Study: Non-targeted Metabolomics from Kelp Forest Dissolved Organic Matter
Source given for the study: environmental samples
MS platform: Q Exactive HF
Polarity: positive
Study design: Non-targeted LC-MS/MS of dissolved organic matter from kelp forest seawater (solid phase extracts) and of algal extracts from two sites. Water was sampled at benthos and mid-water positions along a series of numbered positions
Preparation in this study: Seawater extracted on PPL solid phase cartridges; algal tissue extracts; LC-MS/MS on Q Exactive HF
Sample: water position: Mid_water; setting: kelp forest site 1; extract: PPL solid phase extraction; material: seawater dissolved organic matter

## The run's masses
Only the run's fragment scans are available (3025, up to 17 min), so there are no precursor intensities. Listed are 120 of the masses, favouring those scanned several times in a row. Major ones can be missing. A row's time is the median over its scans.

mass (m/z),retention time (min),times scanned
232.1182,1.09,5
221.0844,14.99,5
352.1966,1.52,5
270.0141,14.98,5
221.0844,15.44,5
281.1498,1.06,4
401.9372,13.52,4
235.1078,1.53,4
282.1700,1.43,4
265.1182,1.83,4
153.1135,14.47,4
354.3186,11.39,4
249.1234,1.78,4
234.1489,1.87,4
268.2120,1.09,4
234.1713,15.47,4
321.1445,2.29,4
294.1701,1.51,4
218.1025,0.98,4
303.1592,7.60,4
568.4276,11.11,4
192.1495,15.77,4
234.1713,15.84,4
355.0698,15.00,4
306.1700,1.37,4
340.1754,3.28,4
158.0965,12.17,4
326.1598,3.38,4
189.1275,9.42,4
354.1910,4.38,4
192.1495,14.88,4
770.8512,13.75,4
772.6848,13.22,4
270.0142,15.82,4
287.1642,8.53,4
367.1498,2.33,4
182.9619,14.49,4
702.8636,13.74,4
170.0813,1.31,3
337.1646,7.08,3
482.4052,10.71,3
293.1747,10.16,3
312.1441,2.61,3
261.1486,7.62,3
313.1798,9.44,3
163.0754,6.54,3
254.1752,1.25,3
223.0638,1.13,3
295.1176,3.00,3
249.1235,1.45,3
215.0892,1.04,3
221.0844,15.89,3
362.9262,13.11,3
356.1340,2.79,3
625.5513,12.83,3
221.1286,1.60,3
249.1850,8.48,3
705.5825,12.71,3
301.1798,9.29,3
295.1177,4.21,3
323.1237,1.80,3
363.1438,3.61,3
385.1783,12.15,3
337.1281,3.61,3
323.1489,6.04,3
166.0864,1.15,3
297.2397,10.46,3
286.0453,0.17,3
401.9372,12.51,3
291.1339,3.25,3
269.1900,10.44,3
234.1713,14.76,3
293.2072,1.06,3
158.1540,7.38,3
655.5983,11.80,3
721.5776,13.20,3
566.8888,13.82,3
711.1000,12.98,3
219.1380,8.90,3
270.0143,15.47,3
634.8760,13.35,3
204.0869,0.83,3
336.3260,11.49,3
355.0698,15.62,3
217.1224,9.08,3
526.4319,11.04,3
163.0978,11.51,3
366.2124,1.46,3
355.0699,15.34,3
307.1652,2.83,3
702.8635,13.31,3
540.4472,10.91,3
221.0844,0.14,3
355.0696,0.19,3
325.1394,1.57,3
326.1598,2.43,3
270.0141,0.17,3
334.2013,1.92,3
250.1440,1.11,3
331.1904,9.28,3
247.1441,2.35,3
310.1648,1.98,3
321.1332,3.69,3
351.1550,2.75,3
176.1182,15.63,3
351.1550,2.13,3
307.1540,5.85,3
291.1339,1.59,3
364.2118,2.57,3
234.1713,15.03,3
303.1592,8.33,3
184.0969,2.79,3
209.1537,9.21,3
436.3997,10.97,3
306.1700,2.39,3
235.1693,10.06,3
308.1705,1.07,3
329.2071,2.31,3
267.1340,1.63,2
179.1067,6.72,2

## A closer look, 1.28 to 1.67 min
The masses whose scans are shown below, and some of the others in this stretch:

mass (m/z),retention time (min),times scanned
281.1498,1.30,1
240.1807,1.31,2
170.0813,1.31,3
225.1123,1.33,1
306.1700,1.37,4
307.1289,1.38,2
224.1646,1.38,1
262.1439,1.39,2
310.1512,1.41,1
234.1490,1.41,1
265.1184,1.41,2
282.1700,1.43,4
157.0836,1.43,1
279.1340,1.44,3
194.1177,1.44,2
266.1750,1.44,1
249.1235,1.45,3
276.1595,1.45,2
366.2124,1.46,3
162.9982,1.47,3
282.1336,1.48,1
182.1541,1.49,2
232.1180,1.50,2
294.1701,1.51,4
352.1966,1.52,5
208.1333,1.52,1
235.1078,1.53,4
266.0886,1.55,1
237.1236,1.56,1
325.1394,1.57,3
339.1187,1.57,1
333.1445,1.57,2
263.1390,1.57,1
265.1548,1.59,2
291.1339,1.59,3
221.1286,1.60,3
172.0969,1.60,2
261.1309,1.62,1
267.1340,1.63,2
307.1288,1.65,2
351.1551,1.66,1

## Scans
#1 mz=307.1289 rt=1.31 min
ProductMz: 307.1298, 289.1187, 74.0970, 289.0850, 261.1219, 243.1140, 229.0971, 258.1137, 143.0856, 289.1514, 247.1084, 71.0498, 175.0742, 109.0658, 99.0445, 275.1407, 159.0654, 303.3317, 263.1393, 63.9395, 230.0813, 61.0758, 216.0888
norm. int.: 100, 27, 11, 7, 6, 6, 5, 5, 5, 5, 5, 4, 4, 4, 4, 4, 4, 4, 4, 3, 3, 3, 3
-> Ion formula probably C15H19N2O5+. (p = 0.70).
Peak formulas, by exact mass:
307.1298: C15H19N2O5+ (precursor)
289.1187: C15H17N2O4+ (H2O lost)
263.1393: C14H19N2O3+ (CO2 lost)
247.1084: C13H15N2O3+ (C2H4O2 lost)
243.1140: C14H15N2O2+ (CH2O2 + H2O lost)
230.0813: C13H12NO3+ (C2H7NO2 lost)
229.0971: C13H13N2O2+ (C2H6O3 lost)
159.0654: C7H11O4+
143.0856: C11H11+
109.0658: C7H9O+
99.0445: C5H7O2+
74.0970: C4H12N+
71.0498: C4H7O+
61.0758: C2H9N2+

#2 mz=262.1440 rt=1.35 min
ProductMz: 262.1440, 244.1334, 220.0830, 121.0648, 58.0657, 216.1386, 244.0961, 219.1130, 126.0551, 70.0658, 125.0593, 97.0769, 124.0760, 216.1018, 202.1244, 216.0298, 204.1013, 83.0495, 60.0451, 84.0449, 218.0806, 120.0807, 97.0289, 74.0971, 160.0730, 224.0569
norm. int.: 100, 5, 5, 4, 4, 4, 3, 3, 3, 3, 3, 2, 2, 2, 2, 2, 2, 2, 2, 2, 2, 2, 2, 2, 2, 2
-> Ion formula C15H20NO3+; adduct and structure open. (p = 0.98).
Peak formulas, by exact mass:
262.1440: C15H20NO3+ (precursor)
244.1334: C15H18NO2+ (H2O lost)
216.1386: C14H18NO+ (CH2O2 lost)
216.1018: C13H14NO2+ (C2H6O lost)
126.0551: C6H8NO2+
125.0593: C7H9O2+
124.0760: C7H10NO+
121.0648: C8H9O+
120.0807: C8H10N+
97.0289: C5H5O2+
84.0449: C4H6NO+
83.0495: C5H7O+
74.0971: C4H12N+
70.0658: C4H8N+
60.0451: C2H6NO+
58.0657: C3H8N+

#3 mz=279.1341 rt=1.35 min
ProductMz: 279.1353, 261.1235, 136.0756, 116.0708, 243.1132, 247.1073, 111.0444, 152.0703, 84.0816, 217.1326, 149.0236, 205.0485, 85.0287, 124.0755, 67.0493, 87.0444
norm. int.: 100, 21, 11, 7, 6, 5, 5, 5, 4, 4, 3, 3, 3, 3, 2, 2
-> Ion formula probably C14H19N2O4+. (p = 0.61).
Peak formulas, by exact mass:
279.1353: C14H19N2O4+ (precursor)
261.1235: C14H17N2O3+ (H2O lost)
243.1132: C14H15N2O2+ (2 H2O lost)
152.0703: C8H10NO2+
149.0236: C8H5O3+
136.0756: C8H10NO+
124.0755: C7H10NO+
116.0708: C5H10NO2+
111.0444: C6H7O2+
87.0444: C4H7O2+
85.0287: C4H5O2+
84.0816: C5H10N+

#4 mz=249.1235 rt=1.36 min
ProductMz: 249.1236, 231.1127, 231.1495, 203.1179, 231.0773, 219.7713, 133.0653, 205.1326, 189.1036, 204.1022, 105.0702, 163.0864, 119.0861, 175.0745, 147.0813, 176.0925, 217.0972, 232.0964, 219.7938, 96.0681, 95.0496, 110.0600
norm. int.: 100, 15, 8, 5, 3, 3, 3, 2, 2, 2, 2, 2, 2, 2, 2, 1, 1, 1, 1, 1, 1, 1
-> Ion formula C13H17N2O3+; adduct and structure open. (p = 1.00).
Peak formulas, by exact mass:
249.1236: C13H17N2O3+ (precursor)
231.1127: C13H15N2O2+ (H2O lost)
217.0972: C12H13N2O2+ (CH4O lost)
204.1022: C12H14NO2+ (CH3NO lost)
203.1179: C12H15N2O+ (CH2O2 lost)
189.1036: C11H13N2O+ (C2H4O2 lost)
163.0864: C9H11N2O+ (C4H6O2 lost)
147.0813: C10H11O+
133.0653: C9H9O+
119.0861: C9H11+
110.0600: C6H8NO+
105.0702: C8H9+
95.0496: C6H7O+

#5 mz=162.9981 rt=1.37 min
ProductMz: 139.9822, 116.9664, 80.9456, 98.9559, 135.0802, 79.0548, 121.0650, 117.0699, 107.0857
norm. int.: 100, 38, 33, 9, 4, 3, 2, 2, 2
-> Reads as inorganic or metal-containing ion. (p = 0.80)

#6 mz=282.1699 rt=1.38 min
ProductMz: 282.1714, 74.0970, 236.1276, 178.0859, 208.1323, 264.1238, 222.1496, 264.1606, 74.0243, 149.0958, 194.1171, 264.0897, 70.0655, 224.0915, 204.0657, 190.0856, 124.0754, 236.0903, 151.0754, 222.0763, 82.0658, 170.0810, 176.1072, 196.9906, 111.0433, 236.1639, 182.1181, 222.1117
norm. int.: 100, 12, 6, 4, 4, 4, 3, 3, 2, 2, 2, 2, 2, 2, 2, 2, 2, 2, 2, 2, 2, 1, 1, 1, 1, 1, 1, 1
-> Ion formula C15H24NO4+; adduct and structure open. (p = 1.00).
Peak formulas, by exact mass:
282.1714: C15H24NO4+ (precursor)
264.1606: C15H22NO3+ (H2O lost)
224.0915: C11H14NO4+ (C4H10 lost)
222.1496: C13H20NO2+ (C2H4O2 lost)
182.1181: C10H16NO2+
178.0859: C10H12NO2+
176.1072: C11H14NO+
170.0810: C8H12NO3+
151.0754: C9H11O2+
149.0958: C10H13O+
124.0754: C7H10NO+
82.0658: C5H8N+
74.0970: C4H12N+
74.0243: C2H4NO2+
70.0655: C4H8N+

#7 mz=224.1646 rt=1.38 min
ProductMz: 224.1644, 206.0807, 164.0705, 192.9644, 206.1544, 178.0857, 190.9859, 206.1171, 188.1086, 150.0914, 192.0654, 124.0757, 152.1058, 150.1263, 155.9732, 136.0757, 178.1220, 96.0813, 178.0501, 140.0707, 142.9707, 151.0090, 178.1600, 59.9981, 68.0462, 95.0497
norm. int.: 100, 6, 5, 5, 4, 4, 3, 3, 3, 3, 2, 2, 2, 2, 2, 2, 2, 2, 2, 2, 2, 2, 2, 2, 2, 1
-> Ion formula probably C13H22NO2+.

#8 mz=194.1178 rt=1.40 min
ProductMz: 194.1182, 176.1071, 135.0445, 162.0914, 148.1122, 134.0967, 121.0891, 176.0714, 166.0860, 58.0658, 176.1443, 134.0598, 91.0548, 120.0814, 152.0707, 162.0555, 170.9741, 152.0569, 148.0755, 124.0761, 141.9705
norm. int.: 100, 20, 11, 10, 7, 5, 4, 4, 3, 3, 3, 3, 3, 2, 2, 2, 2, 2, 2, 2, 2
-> Ion formula C11H16NO2+; adduct and structure open. (p = 1.00).
Peak formulas, by exact mass:
194.1182: C11H16NO2+ (precursor)
176.1071: C11H14NO+ (H2O lost)
166.0860: C9H12NO2+ (C2H4 lost)
162.0914: C10H12NO+ (CH4O lost)
152.0707: C8H10NO2+ (C3H6 lost)
148.1122: C10H14N+ (CH2O2 lost)
148.0755: C9H10NO+ (C2H6O lost)
135.0445: C8H7O2+ (C3H9N lost)
134.0967: C9H12N+ (C2H4O2 lost)
134.0598: C8H8NO+ (C3H8O lost)
124.0761: C7H10NO+ (C4H6O lost)
121.0891: C8H11N+•
120.0814: C8H10N+ (C3H6O2 lost)
91.0548: C7H7+
58.0658: C3H8N+

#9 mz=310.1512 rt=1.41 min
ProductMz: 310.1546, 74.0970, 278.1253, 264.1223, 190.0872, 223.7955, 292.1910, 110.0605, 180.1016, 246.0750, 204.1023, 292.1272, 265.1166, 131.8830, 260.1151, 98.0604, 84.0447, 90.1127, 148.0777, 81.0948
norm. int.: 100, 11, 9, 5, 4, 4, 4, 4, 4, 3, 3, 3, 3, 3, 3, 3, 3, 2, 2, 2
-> Losses from the precursor: CH4O to 278.1253. Low-mass fragments fit 110.0605 C6H8NO+, 98.0604 C5H8NO+, 84.0447 C4H6NO+, 74.0970 C4H12N+. Possible markers: 84.0447 (glutamate or glutamine fragment).

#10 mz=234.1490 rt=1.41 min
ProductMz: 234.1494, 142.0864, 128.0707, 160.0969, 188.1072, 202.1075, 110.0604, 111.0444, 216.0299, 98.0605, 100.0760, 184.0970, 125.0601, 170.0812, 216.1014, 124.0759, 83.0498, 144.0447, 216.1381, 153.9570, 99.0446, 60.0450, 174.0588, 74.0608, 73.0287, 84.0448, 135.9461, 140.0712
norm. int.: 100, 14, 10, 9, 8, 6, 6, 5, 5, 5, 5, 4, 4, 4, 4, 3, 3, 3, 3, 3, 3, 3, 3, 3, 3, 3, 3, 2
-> Ion formula probably C14H20NO2+. (p = 0.63).
Peak formulas, by exact mass:
234.1494: C14H20NO2+ (precursor)
216.1381: C14H18NO+ (H2O lost)
188.1072: C12H14NO+ (C2H6O lost)
142.0864: C7H12NO2+ (C7H8 lost)
140.0712: C7H10NO2+ (C7H10 lost)
128.0707: C6H10NO2+
125.0601: C7H9O2+
124.0759: C7H10NO+
111.0444: C6H7O2+
110.0604: C6H8NO+
100.0760: C5H10NO+
99.0446: C5H7O2+
98.0605: C5H8NO+
84.0448: C4H6NO+
83.0498: C5H7O+
74.0608: C3H8NO+
73.0287: C3H5O2+
60.0450: C2H6NO+

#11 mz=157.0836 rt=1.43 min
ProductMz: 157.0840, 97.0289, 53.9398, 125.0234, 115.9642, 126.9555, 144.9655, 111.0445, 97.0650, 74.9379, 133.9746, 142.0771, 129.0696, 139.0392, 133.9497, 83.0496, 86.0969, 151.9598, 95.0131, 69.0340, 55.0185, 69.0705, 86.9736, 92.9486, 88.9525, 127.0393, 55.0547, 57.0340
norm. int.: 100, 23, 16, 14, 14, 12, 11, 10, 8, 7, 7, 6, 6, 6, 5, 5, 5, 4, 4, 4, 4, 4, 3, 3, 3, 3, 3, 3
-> Low-mass fragments fit 111.0445 C6H7O2+, 97.0289 C5H5O2+, 83.0496 C5H7O+.

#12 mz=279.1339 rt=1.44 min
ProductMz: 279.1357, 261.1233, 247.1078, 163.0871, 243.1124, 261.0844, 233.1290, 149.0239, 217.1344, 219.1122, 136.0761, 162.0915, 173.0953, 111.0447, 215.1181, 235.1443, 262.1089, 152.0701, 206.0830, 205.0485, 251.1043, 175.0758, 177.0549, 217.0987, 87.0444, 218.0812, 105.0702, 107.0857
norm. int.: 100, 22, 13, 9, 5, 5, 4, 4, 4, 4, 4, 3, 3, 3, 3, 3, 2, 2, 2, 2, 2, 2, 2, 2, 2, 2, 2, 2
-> Ion formula C14H19N2O4+; adduct and structure open. (p = 0.97).
Peak formulas, by exact mass:
279.1357: C14H19N2O4+ (precursor)
262.1089: C14H16NO4+ (NH3 lost)
261.1233: C14H17N2O3+ (H2O lost)
247.1078: C13H15N2O3+ (CH4O lost)
235.1443: C13H19N2O2+ (CO2 lost)
233.1290: C13H17N2O2+ (CH2O2 lost)
218.0812: C12H12NO3+ (C2H7NO lost)
217.1344: C13H17N2O+ (CH2O3 lost)
217.0987: C12H13N2O2+ (C2H6O2 lost)
215.1181: C13H15N2O+ (CH2O2 + H2O lost)
177.0549: C10H9O3+
175.0758: C11H11O2+
163.0871: C9H11N2O+
162.0915: C10H12NO+
152.0701: C8H10NO2+
149.0239: C8H5O3+
136.0761: C8H10NO+
111.0447: C6H7O2+
107.0857: C8H11+
105.0702: C8H9+
87.0444: C4H7O2+

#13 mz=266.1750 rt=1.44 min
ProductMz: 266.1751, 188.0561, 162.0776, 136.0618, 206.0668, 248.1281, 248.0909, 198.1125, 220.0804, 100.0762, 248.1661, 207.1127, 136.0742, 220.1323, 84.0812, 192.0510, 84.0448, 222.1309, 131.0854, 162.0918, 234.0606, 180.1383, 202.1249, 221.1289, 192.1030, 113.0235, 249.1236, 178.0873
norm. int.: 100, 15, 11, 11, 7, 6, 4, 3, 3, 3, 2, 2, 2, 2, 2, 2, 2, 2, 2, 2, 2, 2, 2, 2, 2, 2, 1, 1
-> Ion formula C15H24NO3+; adduct and structure open. This scan alone may not settle the call.

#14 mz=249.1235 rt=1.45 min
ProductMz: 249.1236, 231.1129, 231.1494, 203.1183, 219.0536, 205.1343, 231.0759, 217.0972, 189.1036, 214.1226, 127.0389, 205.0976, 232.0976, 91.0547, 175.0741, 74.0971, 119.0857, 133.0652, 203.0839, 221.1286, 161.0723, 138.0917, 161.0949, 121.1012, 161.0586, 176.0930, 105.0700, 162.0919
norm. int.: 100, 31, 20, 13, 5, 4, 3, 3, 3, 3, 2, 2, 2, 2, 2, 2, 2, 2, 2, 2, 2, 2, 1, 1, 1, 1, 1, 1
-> Ion formula C13H17N2O3+; adduct and structure open. (p = 1.00).
Peak formulas, by exact mass:
249.1236: C13H17N2O3+ (precursor)
232.0976: C13H14NO3+ (NH3 lost)
231.1129: C13H15N2O2+ (H2O lost)
221.1286: C12H17N2O2+ (CO lost)
217.0972: C12H13N2O2+ (CH4O lost)
205.1343: C12H17N2O+ (CO2 lost)
205.0976: C11H13N2O2+ (C2H4O lost)
203.1183: C12H15N2O+ (CH2O2 lost)
189.1036: C11H13N2O+ (C2H4O2 lost)
162.0919: C10H12NO+ (C3H5NO2 lost)
161.0723: C9H9N2O+ (C4H8O2 lost)
138.0917: C8H12NO+
133.0652: C9H9O+
127.0389: C6H7O3+
121.1012: C9H13+
119.0857: C9H11+
105.0700: C8H9+
91.0547: C7H7+
74.0971: C4H12N+

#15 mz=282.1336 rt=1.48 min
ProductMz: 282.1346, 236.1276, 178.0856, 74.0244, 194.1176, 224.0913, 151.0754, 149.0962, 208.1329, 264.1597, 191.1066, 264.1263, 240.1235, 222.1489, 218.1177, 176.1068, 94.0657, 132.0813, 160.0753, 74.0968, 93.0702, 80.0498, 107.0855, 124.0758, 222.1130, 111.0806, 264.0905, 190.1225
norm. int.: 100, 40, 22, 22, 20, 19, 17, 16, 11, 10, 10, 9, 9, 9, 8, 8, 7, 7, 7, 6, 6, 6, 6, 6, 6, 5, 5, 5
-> C14H20NO5+; most likely C14H19NO5 as [M+H]+. No structure assigned. (p = 0.92).
Peak formulas, by exact mass:
282.1346: C14H20NO5+ (precursor)
240.1235: C12H18NO4+ (C2H2O lost)
222.1130: C12H16NO3+ (C2H4O2 lost)
218.1177: C13H16NO2+ (CH2O2 + H2O lost)
208.1329: C12H18NO2+ (C2H2O3 lost)
194.1176: C11H16NO2+ (C3H4O3 lost)
191.1066: C12H15O2+ (C2H5NO3 lost)
190.1225: C12H16NO+ (C2H4O4 lost)
176.1068: C11H14NO+
160.0753: C10H10NO+
151.0754: C9H11O2+
149.0962: C10H13O+
132.0813: C9H10N+
124.0758: C7H10NO+
111.0806: C7H11O+
107.0855: C8H11+
94.0657: C6H8N+
93.0702: C7H9+
80.0498: C5H6N+
74.0968: C4H12N+
74.0244: C2H4NO2+
Candidates for C14H19NO5 [M+H]+, with the chance of each:
CC(=O)C=CC=C(C)C1CNC(C(=O)O)C1CC(=O)O (in silico), p=0.22
other, p=0.78

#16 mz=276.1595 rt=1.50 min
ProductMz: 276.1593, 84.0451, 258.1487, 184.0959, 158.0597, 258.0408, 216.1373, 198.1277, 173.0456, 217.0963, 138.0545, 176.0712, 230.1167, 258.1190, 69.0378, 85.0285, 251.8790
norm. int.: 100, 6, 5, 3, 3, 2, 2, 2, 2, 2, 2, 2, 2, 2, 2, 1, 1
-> Ion formula C16H22NO3+; adduct and structure open. (p = 0.95).
Peak formulas, by exact mass:
276.1593: C16H22NO3+ (precursor)
258.1487: C16H20NO2+ (H2O lost)
198.1277: C14H16N+ (C2H6O3 lost)
176.0712: C10H10NO2+
158.0597: C10H8NO+
138.0545: C7H8NO2+
85.0285: C4H5O2+
84.0451: C4H6NO+

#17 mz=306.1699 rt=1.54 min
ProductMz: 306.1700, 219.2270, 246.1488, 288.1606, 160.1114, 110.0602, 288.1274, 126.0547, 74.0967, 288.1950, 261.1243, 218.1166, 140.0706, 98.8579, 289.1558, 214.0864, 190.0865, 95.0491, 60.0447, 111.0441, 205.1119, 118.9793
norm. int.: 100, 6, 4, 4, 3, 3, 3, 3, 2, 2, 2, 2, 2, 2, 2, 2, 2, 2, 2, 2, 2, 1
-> Ion formula probably C17H24NO4+.

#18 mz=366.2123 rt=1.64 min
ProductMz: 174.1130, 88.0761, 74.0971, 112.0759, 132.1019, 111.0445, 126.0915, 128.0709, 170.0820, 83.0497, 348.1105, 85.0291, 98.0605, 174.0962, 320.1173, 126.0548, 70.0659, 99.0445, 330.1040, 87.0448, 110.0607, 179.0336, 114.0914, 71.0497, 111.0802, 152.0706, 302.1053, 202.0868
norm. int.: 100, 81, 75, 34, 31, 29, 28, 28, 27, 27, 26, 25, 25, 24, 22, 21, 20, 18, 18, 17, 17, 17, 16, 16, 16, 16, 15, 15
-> C16H32NO8+; most likely C16H31NO8 as [M+H]+. No structure assigned. This scan alone may not settle the call. (p = 0.73).
Peak formulas, by exact mass:
179.0336: C9H7O4+
174.1130: C8H16NO3+
170.0820: C8H12NO3+
152.0706: C8H10NO2+
132.1019: C6H14NO2+
128.0709: C6H10NO2+
126.0915: C7H12NO+
126.0548: C6H8NO2+
114.0914: C6H12NO+
112.0759: C6H10NO+
111.0802: C7H11O+
111.0445: C6H7O2+
110.0607: C6H8NO+
99.0445: C5H7O2+
98.0605: C5H8NO+
88.0761: C4H10NO+
87.0448: C4H7O2+
85.0291: C4H5O2+
83.0497: C5H7O+
74.0971: C4H12N+
71.0497: C4H7O+
70.0659: C4H8N+
Candidates for C16H31NO8 [M+H]+, with the chance of each:
COC1C(C)OC(OC2C(C)OC(O)C(O)C2N(C)C)C(OC)C1O, p=0.28
other, p=0.72

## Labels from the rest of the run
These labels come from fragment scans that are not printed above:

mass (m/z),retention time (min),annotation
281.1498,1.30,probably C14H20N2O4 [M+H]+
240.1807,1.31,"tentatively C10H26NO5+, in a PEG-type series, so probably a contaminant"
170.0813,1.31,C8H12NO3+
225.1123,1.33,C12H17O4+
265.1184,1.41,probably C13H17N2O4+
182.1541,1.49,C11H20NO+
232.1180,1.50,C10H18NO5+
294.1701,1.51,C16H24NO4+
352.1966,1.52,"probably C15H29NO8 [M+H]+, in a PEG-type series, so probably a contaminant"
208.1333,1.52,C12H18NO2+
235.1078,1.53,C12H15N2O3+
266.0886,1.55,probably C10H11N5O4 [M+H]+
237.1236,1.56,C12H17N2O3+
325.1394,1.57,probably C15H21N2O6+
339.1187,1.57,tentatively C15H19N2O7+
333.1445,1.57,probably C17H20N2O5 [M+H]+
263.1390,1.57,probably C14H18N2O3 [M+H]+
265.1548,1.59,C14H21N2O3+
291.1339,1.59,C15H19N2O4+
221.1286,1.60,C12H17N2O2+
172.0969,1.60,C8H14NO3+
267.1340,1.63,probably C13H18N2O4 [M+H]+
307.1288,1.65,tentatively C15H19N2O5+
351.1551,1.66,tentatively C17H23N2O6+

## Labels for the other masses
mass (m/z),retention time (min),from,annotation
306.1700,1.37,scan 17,tentatively C17H24NO4+
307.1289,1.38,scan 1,tentatively C15H19N2O5+
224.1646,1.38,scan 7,tentatively C13H22NO2+
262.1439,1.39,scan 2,C15H20NO3+
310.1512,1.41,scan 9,no label
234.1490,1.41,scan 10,tentatively C14H20NO2+
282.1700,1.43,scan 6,C15H24NO4+
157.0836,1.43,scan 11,no label
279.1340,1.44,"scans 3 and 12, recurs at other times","tentatively C14H19N2O4+ (perhaps background, or a peak's tail)"
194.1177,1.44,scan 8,C11H16NO2+
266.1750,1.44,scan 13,probably C15H24NO3+
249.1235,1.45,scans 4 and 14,C13H17N2O3+
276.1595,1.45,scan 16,C16H22NO3+
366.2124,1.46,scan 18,probably C16H31NO8 [M+H]+
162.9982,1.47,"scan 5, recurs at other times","probably an inorganic or metal-containing ion (perhaps background, or a peak's tail)"
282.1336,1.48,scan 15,probably C14H19NO5 [M+H]+
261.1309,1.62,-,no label